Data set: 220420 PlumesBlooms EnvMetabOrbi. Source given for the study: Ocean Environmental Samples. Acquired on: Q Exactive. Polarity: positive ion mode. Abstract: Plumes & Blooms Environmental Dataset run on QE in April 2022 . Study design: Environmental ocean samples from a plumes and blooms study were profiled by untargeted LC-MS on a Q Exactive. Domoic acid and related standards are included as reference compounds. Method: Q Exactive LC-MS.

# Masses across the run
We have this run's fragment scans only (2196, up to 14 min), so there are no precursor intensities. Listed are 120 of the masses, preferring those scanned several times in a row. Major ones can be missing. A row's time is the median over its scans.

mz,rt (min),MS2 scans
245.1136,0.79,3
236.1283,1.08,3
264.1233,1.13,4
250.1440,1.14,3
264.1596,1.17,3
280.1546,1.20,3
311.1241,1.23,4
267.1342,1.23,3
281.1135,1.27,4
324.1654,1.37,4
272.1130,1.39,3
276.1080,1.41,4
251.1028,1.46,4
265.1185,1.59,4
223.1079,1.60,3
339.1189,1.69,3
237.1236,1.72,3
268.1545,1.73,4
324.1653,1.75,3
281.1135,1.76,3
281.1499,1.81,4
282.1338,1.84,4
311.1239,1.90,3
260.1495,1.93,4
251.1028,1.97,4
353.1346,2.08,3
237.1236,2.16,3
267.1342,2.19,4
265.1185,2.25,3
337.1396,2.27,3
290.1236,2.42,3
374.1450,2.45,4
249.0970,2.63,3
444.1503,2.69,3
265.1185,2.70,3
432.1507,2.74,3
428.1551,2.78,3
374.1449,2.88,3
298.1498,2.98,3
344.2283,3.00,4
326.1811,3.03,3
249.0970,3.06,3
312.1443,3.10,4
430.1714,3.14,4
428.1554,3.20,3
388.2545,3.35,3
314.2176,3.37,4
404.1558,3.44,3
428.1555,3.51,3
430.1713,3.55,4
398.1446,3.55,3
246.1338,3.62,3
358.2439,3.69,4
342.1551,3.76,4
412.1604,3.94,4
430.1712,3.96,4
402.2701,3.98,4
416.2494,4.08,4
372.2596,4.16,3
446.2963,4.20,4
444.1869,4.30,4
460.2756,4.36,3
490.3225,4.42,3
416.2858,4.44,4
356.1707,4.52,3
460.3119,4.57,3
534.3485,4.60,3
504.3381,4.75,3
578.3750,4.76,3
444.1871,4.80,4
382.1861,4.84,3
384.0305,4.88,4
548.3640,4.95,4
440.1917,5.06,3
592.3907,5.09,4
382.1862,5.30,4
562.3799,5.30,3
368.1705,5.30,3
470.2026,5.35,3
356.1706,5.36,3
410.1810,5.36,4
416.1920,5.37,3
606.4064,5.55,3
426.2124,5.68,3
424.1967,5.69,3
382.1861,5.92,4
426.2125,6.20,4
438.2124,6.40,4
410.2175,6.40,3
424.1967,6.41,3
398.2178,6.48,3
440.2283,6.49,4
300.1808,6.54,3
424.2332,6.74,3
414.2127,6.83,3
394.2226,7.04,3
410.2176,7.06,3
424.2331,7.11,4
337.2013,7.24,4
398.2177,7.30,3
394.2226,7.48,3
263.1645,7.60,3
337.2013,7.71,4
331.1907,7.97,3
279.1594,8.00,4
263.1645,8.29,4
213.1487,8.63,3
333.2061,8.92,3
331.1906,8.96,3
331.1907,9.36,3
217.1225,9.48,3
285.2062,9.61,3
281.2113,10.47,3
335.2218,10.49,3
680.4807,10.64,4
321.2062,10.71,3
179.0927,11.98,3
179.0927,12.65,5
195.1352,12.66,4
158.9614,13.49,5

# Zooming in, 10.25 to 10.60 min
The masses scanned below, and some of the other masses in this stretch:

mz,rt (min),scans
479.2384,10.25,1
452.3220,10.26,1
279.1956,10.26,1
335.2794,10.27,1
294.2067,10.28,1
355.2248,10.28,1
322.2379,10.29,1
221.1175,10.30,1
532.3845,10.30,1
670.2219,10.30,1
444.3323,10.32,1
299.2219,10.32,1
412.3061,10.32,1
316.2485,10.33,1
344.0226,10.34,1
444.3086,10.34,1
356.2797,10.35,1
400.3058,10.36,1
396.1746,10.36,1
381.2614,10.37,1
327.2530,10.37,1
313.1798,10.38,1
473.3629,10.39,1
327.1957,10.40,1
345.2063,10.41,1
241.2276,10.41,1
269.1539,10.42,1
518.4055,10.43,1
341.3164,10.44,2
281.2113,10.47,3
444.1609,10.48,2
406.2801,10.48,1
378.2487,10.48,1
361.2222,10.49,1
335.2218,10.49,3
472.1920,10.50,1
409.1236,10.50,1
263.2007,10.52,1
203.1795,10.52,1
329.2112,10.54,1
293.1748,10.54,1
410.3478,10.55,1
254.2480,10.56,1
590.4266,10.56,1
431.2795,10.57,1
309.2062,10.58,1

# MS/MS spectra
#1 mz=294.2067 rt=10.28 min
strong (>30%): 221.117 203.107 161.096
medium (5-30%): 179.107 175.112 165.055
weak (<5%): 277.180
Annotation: Ion formula C17H28NO3+; adduct and structure open. Class: Benzene and substituted derivatives.
Peaks: 221.117: C13H17O3+; 179.107: C11H15O2+; 175.112: C12H15O+; 165.055: C9H9O3+; 161.096: C11H13O+

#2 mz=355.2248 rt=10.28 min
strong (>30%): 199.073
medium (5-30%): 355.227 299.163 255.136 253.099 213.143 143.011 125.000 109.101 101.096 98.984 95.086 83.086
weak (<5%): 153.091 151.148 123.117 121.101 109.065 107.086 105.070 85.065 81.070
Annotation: Likely formula C16H35O6P ([M+H]+, ion C16H36O6P+). Class: Organic phosphoric acids and derivatives.
Chance of each structure for C16H35O6P [M+H]+: CCCCOCCOP(=O)(OCCCC)OCCOCCCC (in silico): 22%; something else: 78%
Peaks: 355.227: precursor; 299.163: C12H28O6P+; 255.136: C10H24O5P+; 199.073: C6H16O5P+; 143.011: C2H8O5P+; 125.000: C2H6O4P+; 123.117: C9H15+; 121.101: C9H13+; 109.101: C8H13+; 109.065: C7H9O+; 101.096: C6H13O+; 98.984: H4O4P+; 95.086: C7H11+; 83.086: C6H11+; 81.070: C6H9+

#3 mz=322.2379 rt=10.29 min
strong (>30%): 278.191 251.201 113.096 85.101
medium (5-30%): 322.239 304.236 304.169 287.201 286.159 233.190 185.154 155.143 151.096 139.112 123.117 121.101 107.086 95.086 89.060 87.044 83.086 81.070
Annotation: Likely formula C19H28O3 ([M+NH4]+, ion C19H32NO3+).
Peaks: 322.239: precursor; 287.201: C19H27O2+; 251.201: C16H27O2+; 233.190: C16H25O+; 185.154: C11H21O2+; 155.143: C10H19O+; 139.112: C9H15O+; 123.117: C9H15+; 121.101: C9H13+; 113.096: C7H13O+; 107.086: C8H11+; 95.086: C7H11+; 87.044: C4H7O2+; 85.101: C6H13+; 83.086: C6H11+; 81.070: C6H9+

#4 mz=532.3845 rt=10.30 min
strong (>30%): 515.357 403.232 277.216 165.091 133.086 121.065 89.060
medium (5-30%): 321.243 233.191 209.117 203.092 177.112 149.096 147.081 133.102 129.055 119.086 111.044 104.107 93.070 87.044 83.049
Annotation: Ion formula C28H54NO8+; adduct and structure open. Class: Benzene and substituted derivatives. A better scan would help confirm this.
Peaks: 403.232: C20H35O8+; 277.216: C18H29O2+; 233.191: C16H25O+; 209.117: C12H17O3+; 203.092: C9H15O5+; 165.091: C10H13O2+; 149.096: C10H13O+; 147.081: C10H11O+; 133.102: C10H13+; 129.055: C6H9O3+; 121.065: C8H9O+; 119.086: C9H11+; 111.044: C6H7O2+; 93.070: C7H9+; 87.044: C4H7O2+; 83.049: C5H7O+

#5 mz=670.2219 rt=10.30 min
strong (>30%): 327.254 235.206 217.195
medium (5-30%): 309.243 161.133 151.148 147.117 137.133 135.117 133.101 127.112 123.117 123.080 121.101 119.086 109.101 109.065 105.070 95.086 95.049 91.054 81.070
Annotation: Fragments with one fitting formula: 161.133 C12H17+, 151.148 C11H19+, 147.117 C11H15+, 137.133 C10H17+, 135.117 C10H15+, 133.101 C10H13+, 127.112 C8H15O+, 123.117 C9H15+, 123.080 C8H11O+, 121.101 C9H13+, 119.086 C9H11+, 109.101 C8H13+, 109.065 C7H9O+, 105.070 C8H9+, 95.086 C7H11+, 95.049 C6H7O+, 91.054 C7H7+, 81.070 C6H9+. Formula: undetermined. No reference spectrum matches.

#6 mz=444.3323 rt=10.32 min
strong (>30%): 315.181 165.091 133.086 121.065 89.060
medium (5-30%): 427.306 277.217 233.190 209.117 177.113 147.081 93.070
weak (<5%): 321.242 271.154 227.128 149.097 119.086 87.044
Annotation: [M+NH4]+ of C24H42O6, probably CC(C)(C)CC(C)(C)c1ccc(OCCOCCOCCOCCOCCO)cc1. Class: Benzene and substituted derivatives.
Chance of each structure for C24H42O6 [M+NH4]+: CC(C)(C)CC(C)(C)c1ccc(OCCOCCOCCOCCOCCO)cc1: 76%; something else: 24%
Peaks: 427.306: C24H43O6+; 315.181: C16H27O6+ (*c1ccc(OCCOCCOCCOCCOCCO)cc1); 233.190: C16H25O+ (*CCOc1ccc(C(C)(C)CC(C)(C)C)cc1); 227.128: C12H19O4+; 209.117: C12H17O3+; 165.091: C10H13O2+; 147.081: C10H11O+; 121.065: C8H9O+; 93.070: C7H9+

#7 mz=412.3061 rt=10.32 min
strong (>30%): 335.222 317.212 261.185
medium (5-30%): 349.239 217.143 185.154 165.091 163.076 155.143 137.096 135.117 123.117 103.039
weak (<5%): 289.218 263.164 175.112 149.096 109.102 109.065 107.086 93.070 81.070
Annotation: Likely formula C23H38O5 ([M+NH4]+, ion C23H42NO5+).
Peaks: 349.239: C21H33O4+; 335.222: C20H31O4+; 317.212: C20H29O3+; 217.143: C11H21O4+; 185.154: C11H21O2+; 175.112: C12H15O+; 165.091: C10H13O2+; 163.076: C10H11O2+; 155.143: C10H19O+; 149.096: C10H13O+; 137.096: C9H13O+; 135.117: C10H15+; 123.117: C9H15+; 109.065: C7H9O+; 103.039: C4H7O3+; 93.070: C7H9+

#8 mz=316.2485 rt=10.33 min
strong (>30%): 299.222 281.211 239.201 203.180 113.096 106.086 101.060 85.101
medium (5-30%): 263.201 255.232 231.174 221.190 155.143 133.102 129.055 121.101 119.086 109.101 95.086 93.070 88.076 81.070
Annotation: Ion formula C17H34NO4+; adduct and structure open.
Peaks: 299.222: C17H31O4+; 281.211: C17H29O3+; 263.201: C17H27O2+; 255.232: C16H31O2+; 239.201: C15H27O2+; 231.174: C16H23O+; 221.190: C15H25O+; 203.180: C15H23+; 155.143: C10H19O+; 133.102: C10H13+; 129.055: C6H9O3+; 121.101: C9H13+; 119.086: C9H11+; 113.096: C7H13O+; 109.101: C8H13+; 101.060: C5H9O2+; 95.086: C7H11+; 93.070: C7H9+; 85.101: C6H13+; 81.070: C6H9+

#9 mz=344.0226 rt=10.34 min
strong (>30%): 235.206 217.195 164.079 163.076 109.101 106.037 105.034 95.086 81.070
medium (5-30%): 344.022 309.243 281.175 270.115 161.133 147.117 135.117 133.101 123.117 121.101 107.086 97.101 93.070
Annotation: Fragments with one fitting formula: 135.117 C10H15+, 133.101 C10H13+, 123.117 C9H15+, 121.101 C9H13+, 109.101 C8H13+, 107.086 C8H11+, 97.101 C7H13+, 95.086 C7H11+, 93.070 C7H9+, 81.070 C6H9+. Formula: undetermined. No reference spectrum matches.

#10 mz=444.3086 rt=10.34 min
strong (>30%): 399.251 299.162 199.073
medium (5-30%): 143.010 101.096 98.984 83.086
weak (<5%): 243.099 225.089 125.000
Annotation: Likely formula C20H43O7P ([M+NH4]+, ion C20H47NO7P+).
Chance of each structure for C20H43O7P [M+NH4]+: CCCCCCOCCOP(=O)(OCCOCCCC)OCCOCCCC (in silico): 10%; something else: 90%
Peaks: 399.251: C18H40O7P+; 299.162: C12H28O6P+; 199.073: C6H16O5P+; 143.010: C2H8O5P+; 101.096: C6H13O+; 98.984: H4O4P+; 83.086: C6H11+

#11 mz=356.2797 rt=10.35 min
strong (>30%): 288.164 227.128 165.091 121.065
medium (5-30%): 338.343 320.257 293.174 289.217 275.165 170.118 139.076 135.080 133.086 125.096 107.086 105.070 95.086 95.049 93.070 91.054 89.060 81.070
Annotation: Likely formula C20H34O4 ([M+NH4]+, ion C20H38NO4+).
Chance of each structure for C20H34O4 [M+NH4]+: aphidicolin, CC1(CO)C(O)CCC2(C)C1CCC1CC3CC12CCC3(O)CO: 12%; something else: 88%
Peaks: 289.217: C19H29O2+; 227.128: C12H19O4+; 170.118: C9H16NO2+; 165.091: C10H13O2+; 139.076: C8H11O2+; 135.080: C9H11O+; 125.096: C8H13O+; 121.065: C8H9O+; 107.086: C8H11+; 105.070: C8H9+; 95.086: C7H11+; 95.049: C6H7O+; 93.070: C7H9+; 91.054: C7H7+; 81.070: C6H9+

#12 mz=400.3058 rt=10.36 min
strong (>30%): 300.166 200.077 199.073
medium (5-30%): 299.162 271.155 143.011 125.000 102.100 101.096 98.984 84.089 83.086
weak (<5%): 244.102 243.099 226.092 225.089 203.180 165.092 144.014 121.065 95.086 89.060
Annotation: Likely formula C22H38O5 ([M+NH4]+, ion C22H42NO5+). Some main peaks are unassigned, so the spectrum may be mixed.

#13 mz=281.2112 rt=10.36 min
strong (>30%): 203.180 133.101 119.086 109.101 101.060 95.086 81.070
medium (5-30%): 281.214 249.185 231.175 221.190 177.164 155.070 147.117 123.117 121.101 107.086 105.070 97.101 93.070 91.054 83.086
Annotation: Ion formula C17H29O3+; adduct and structure open.
Peaks: 281.214: precursor; 249.185: C16H25O2+; 231.175: C16H23O+; 221.190: C15H25O+; 203.180: C15H23+; 177.164: C13H21+; 155.070: C8H11O3+; 147.117: C11H15+; 133.101: C10H13+; 123.117: C9H15+; 121.101: C9H13+; 119.086: C9H11+; 109.101: C8H13+; 107.086: C8H11+; 105.070: C8H9+; 101.060: C5H9O2+; 97.101: C7H13+; 95.086: C7H11+; 93.070: C7H9+; 91.054: C7H7+; 83.086: C6H11+; 81.070: C6H9+

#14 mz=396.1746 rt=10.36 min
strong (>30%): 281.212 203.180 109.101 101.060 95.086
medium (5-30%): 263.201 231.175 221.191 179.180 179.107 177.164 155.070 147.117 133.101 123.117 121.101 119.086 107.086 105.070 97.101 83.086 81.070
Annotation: Fragments with one fitting formula: 155.070 C8H11O3+, 147.117 C11H15+, 133.101 C10H13+, 123.117 C9H15+, 121.101 C9H13+, 119.086 C9H11+, 109.101 C8H13+, 107.086 C8H11+, 105.070 C8H9+, 101.060 C5H9O2+, 97.101 C7H13+, 95.086 C7H11+, 83.086 C6H11+, 81.070 C6H9+. Formula: undetermined. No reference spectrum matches.

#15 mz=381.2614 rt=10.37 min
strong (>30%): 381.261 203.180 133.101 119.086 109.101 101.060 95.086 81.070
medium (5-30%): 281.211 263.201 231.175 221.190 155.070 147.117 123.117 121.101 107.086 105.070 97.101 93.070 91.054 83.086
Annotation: Fragments with one fitting formula: 155.070 C8H11O3+, 147.117 C11H15+, 133.101 C10H13+, 123.117 C9H15+, 121.101 C9H13+, 119.086 C9H11+, 109.101 C8H13+, 107.086 C8H11+, 105.070 C8H9+, 101.060 C5H9O2+, 97.101 C7H13+, 95.086 C7H11+, 93.070 C7H9+, 91.054 C7H7+, 83.086 C6H11+, 81.070 C6H9+. Formula: undetermined. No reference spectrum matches.

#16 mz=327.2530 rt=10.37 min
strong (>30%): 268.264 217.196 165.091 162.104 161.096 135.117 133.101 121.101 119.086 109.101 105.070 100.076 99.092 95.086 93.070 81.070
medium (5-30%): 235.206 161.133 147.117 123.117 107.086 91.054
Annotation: A weak lead: MG 16:2, C19H34O4, [M+H]+.
Peaks: 235.206: C16H27O+; 217.196: C16H25+; 165.091: C10H13O2+; 162.104: C11H14O+•; 161.133: C12H17+; 161.096: C11H13O+; 147.117: C11H15+; 135.117: C10H15+; 133.101: C10H13+; 123.117: C9H15+; 121.101: C9H13+; 119.086: C9H11+; 109.101: C8H13+; 107.086: C8H11+; 105.070: C8H9+; 95.086: C7H11+; 93.070: C7H9+; 91.054: C7H7+; 81.070: C6H9+

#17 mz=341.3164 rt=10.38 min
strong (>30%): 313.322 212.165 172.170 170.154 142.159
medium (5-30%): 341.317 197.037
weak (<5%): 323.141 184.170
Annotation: Likely formula C20H40N2O2 ([M+H]+, ion C20H41N2O2+).
Peaks: 341.317: precursor; 313.322: C19H41N2O+; 212.165: C12H22NO2+; 184.170: C11H22NO+; 172.170: C10H22NO+; 170.154: C10H20NO+; 142.159: C9H20N+

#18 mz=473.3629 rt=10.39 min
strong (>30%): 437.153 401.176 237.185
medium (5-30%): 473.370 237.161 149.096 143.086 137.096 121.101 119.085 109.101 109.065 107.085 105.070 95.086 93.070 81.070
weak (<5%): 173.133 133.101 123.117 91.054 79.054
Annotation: Ion formula C30H49O4+; adduct and structure open. Some main peaks are unassigned, so the spectrum may be mixed.

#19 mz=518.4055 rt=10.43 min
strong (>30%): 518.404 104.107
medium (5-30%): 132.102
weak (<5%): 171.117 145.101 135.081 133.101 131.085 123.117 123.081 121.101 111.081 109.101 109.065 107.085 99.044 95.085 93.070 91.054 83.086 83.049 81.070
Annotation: Tentatively LDGCC 18:0, CCCCCCCCCCCCCCCCCC(=O)OCC(O)COC(OCC[N+](C)(C)C)C(=O)[O-] or a related isomer (C28H55NO7, [M+H]+).
Peaks: 518.404: precursor; 132.102: C6H14NO2+; 123.117: C9H15+; 109.101: C8H13+; 107.085: C8H11+; 104.107: C5H14NO+; 95.085: C7H11+; 93.070: C7H9+; 81.070: C6H9+

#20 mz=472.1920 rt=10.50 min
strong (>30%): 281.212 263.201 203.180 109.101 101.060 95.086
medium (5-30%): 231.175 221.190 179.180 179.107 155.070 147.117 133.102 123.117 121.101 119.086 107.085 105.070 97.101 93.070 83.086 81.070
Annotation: Fragments with one fitting formula: 155.070 C8H11O3+, 147.117 C11H15+, 133.102 C10H13+, 123.117 C9H15+, 121.101 C9H13+, 119.086 C9H11+, 109.101 C8H13+, 107.085 C8H11+, 105.070 C8H9+, 101.060 C5H9O2+, 97.101 C7H13+, 95.086 C7H11+, 93.070 C7H9+, 83.086 C6H11+, 81.070 C6H9+. Candidate ion formulas, none certain: C22H35NO6PS+ 0.14. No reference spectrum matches.

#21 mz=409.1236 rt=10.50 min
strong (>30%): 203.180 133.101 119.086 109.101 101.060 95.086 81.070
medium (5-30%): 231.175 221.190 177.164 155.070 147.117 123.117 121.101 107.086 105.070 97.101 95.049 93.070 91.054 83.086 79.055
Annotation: Fragments with one fitting formula: 155.070 C8H11O3+, 147.117 C11H15+, 133.101 C10H13+, 123.117 C9H15+, 121.101 C9H13+, 119.086 C9H11+, 109.101 C8H13+, 107.086 C8H11+, 105.070 C8H9+, 101.060 C5H9O2+, 97.101 C7H13+, 95.086 C7H11+, 95.049 C6H7O+, 93.070 C7H9+, 91.054 C7H7+, 83.086 C6H11+, 81.070 C6H9+, 79.055 C6H7+. Often a marker: 91.054 (benzyl or tropylium); isomers are possible. Candidate ion formulas, none certain: C21H26ClO4S+ 0.19. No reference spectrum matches.

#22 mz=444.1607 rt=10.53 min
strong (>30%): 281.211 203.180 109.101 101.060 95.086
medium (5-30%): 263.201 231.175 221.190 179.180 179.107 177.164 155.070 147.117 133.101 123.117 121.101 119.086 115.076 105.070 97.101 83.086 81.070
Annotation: Fragments with one fitting formula: 155.070 C8H11O3+, 147.117 C11H15+, 133.101 C10H13+, 123.117 C9H15+, 121.101 C9H13+, 119.086 C9H11+, 115.076 C6H11O2+, 109.101 C8H13+, 105.070 C8H9+, 101.060 C5H9O2+, 97.101 C7H13+, 95.086 C7H11+, 83.086 C6H11+, 81.070 C6H9+. Candidate ion formulas, none certain: C14H32NNaO11P+ 0.08. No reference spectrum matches.

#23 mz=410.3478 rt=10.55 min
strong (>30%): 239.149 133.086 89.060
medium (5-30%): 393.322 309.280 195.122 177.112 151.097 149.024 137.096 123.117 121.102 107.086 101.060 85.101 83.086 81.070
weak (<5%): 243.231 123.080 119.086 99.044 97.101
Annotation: Tentatively 2-[2-[2-[2-(2-undecoxyethoxy)ethoxy]ethoxy]ethoxy]ethanol, CCCCCCCCCCCOCCOCCOCCOCCOCCO or a related isomer (C21H44O6, [M+NH4]+). Class: Organooxygen compounds.
Peaks: 393.322: C21H45O6+; 309.280: C20H37O2+; 239.149: C10H23O6+; 151.097: C6H15O4+; 137.096: C9H13O+; 123.117: C9H15+; 123.080: C8H11O+; 121.102: C9H13+; 119.086: C9H11+; 107.086: C8H11+; 101.060: C5H9O2+; 99.044: C5H7O2+; 97.101: C7H13+; 85.101: C6H13+; 83.086: C6H11+; 81.070: C6H9+

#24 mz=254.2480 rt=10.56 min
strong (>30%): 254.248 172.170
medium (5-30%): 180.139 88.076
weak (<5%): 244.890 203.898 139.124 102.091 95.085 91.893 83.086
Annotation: [M+H]+ of C16H31NO, probably N-cyclohexyldecanamide, CCCCCCCCCC(=O)NC1CCCCC1.
Chance of each structure for C16H31NO [M+H]+: N-cyclohexyldecanamide, CCCCCCCCCC(=O)NC1CCCCC1: 76%; something else: 24%
Peaks: 254.248: precursor; 172.170: C10H22NO+; 102.091: C5H12NO+; 88.076: C4H10NO+; 83.086: C6H11+

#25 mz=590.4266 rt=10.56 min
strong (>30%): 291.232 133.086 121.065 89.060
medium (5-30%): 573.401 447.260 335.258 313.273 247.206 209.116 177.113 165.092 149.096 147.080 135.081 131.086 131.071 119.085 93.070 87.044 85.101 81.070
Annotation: Tentatively CCCCCCCCCc1ccc(OCCOCCOCCOCCOCCOCCOCCOCCO)cc1 or a related isomer (C31H56O9, [M+NH4]+). Class: Phenol ethers.
Chance of each structure for C31H56O9 [M+NH4]+: CCCCCCCCCc1ccc(OCCOCCOCCOCCOCCOCCOCCOCCO)cc1: 30%; CCCCCCC(C)(C)c1ccc(OCCOCCOCCOCCOCCOCCOCCOCCO)cc1: 20%; something else: 50%
Peaks: 573.401: C31H57O9+; 447.260: C22H39O9+; 313.273: C19H37O3+; 291.232: C19H31O2+; 247.206: C17H27O+; 165.092: C10H13O2+; 149.096: C10H13O+; 147.080: C10H11O+; 135.081: C9H11O+; 131.086: C10H11+; 131.071: C6H11O3+; 121.065: C8H9O+; 119.085: C9H11+; 93.070: C7H9+; 87.044: C4H7O2+; 85.101: C6H13+; 81.070: C6H9+

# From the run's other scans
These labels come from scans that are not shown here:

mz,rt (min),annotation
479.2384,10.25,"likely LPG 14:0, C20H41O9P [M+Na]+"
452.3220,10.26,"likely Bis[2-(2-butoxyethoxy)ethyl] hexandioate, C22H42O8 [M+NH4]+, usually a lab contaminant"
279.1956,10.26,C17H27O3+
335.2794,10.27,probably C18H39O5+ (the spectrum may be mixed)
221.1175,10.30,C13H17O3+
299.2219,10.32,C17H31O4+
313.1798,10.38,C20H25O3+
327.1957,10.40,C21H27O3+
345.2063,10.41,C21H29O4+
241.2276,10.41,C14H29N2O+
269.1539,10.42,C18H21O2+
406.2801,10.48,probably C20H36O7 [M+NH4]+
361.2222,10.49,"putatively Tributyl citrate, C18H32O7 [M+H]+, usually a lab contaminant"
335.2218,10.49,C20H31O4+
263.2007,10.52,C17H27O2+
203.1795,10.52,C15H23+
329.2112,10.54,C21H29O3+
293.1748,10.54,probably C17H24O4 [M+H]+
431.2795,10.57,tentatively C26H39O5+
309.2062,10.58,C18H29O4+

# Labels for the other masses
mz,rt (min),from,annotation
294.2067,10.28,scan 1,C17H28NO3+
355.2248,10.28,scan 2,probably C16H35O6P [M+H]+
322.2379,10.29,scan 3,probably C19H28O3 [M+NH4]+
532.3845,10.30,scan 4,probably C28H54NO8+
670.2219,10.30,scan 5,unassigned
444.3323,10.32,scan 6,"likely CC(C)(C)CC(C)(C)c1ccc(OCCOCCOCCOCCOCCO)cc1, C24H42O6 [M+NH4]+, usually a lab contaminant"
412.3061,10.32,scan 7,probably C23H38O5 [M+NH4]+
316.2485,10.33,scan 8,C17H34NO4+
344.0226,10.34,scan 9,unassigned
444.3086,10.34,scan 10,probably C20H43O7P [M+NH4]+
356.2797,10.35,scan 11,probably C20H34O4 [M+NH4]+
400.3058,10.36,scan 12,probably C22H38O5 [M+NH4]+ (the spectrum may be mixed)
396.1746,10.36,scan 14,unassigned
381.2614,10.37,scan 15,unassigned
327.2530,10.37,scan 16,"tentatively MG 16:2, C19H34O4 [M+H]+"
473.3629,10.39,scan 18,probably C30H49O4+ (the spectrum may be mixed)
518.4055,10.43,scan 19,"tentatively LDGCC 18:0 or an isomer, C28H55NO7 [M+H]+"
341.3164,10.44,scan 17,probably C20H40N2O2 [M+H]+
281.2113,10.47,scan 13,C17H29O3+
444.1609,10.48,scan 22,unassigned
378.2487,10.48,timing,"probably [M+NH4]+ of the molecule that gives 361.2222 (putatively Tributyl citrate), usually a lab contaminant"
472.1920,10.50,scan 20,unassigned
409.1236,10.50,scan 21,unassigned
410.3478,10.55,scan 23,"tentatively 2-[2-[2-[2-(2-undecoxyethoxy)ethoxy]ethoxy]ethoxy]ethanol or an isomer, C21H44O6 [M+NH4]+, usually a lab contaminant"
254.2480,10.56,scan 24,"likely N-cyclohexyldecanamide, C16H31NO [M+H]+, usually a lab contaminant"
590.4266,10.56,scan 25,"tentatively CCCCCCCCCc1ccc(OCCOCCOCCOCCOCCOCCOCCOCCO)cc1 or an isomer, C31H56O9 [M+NH4]+, usually a lab contaminant"

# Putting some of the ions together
- At 10.49 min, 2 masses probably come from one molecule, putatively Tributyl citrate (C18H32O7), usually a lab contaminant: 361.2222 [M+H]+ and 378.2487 [M+NH4]+.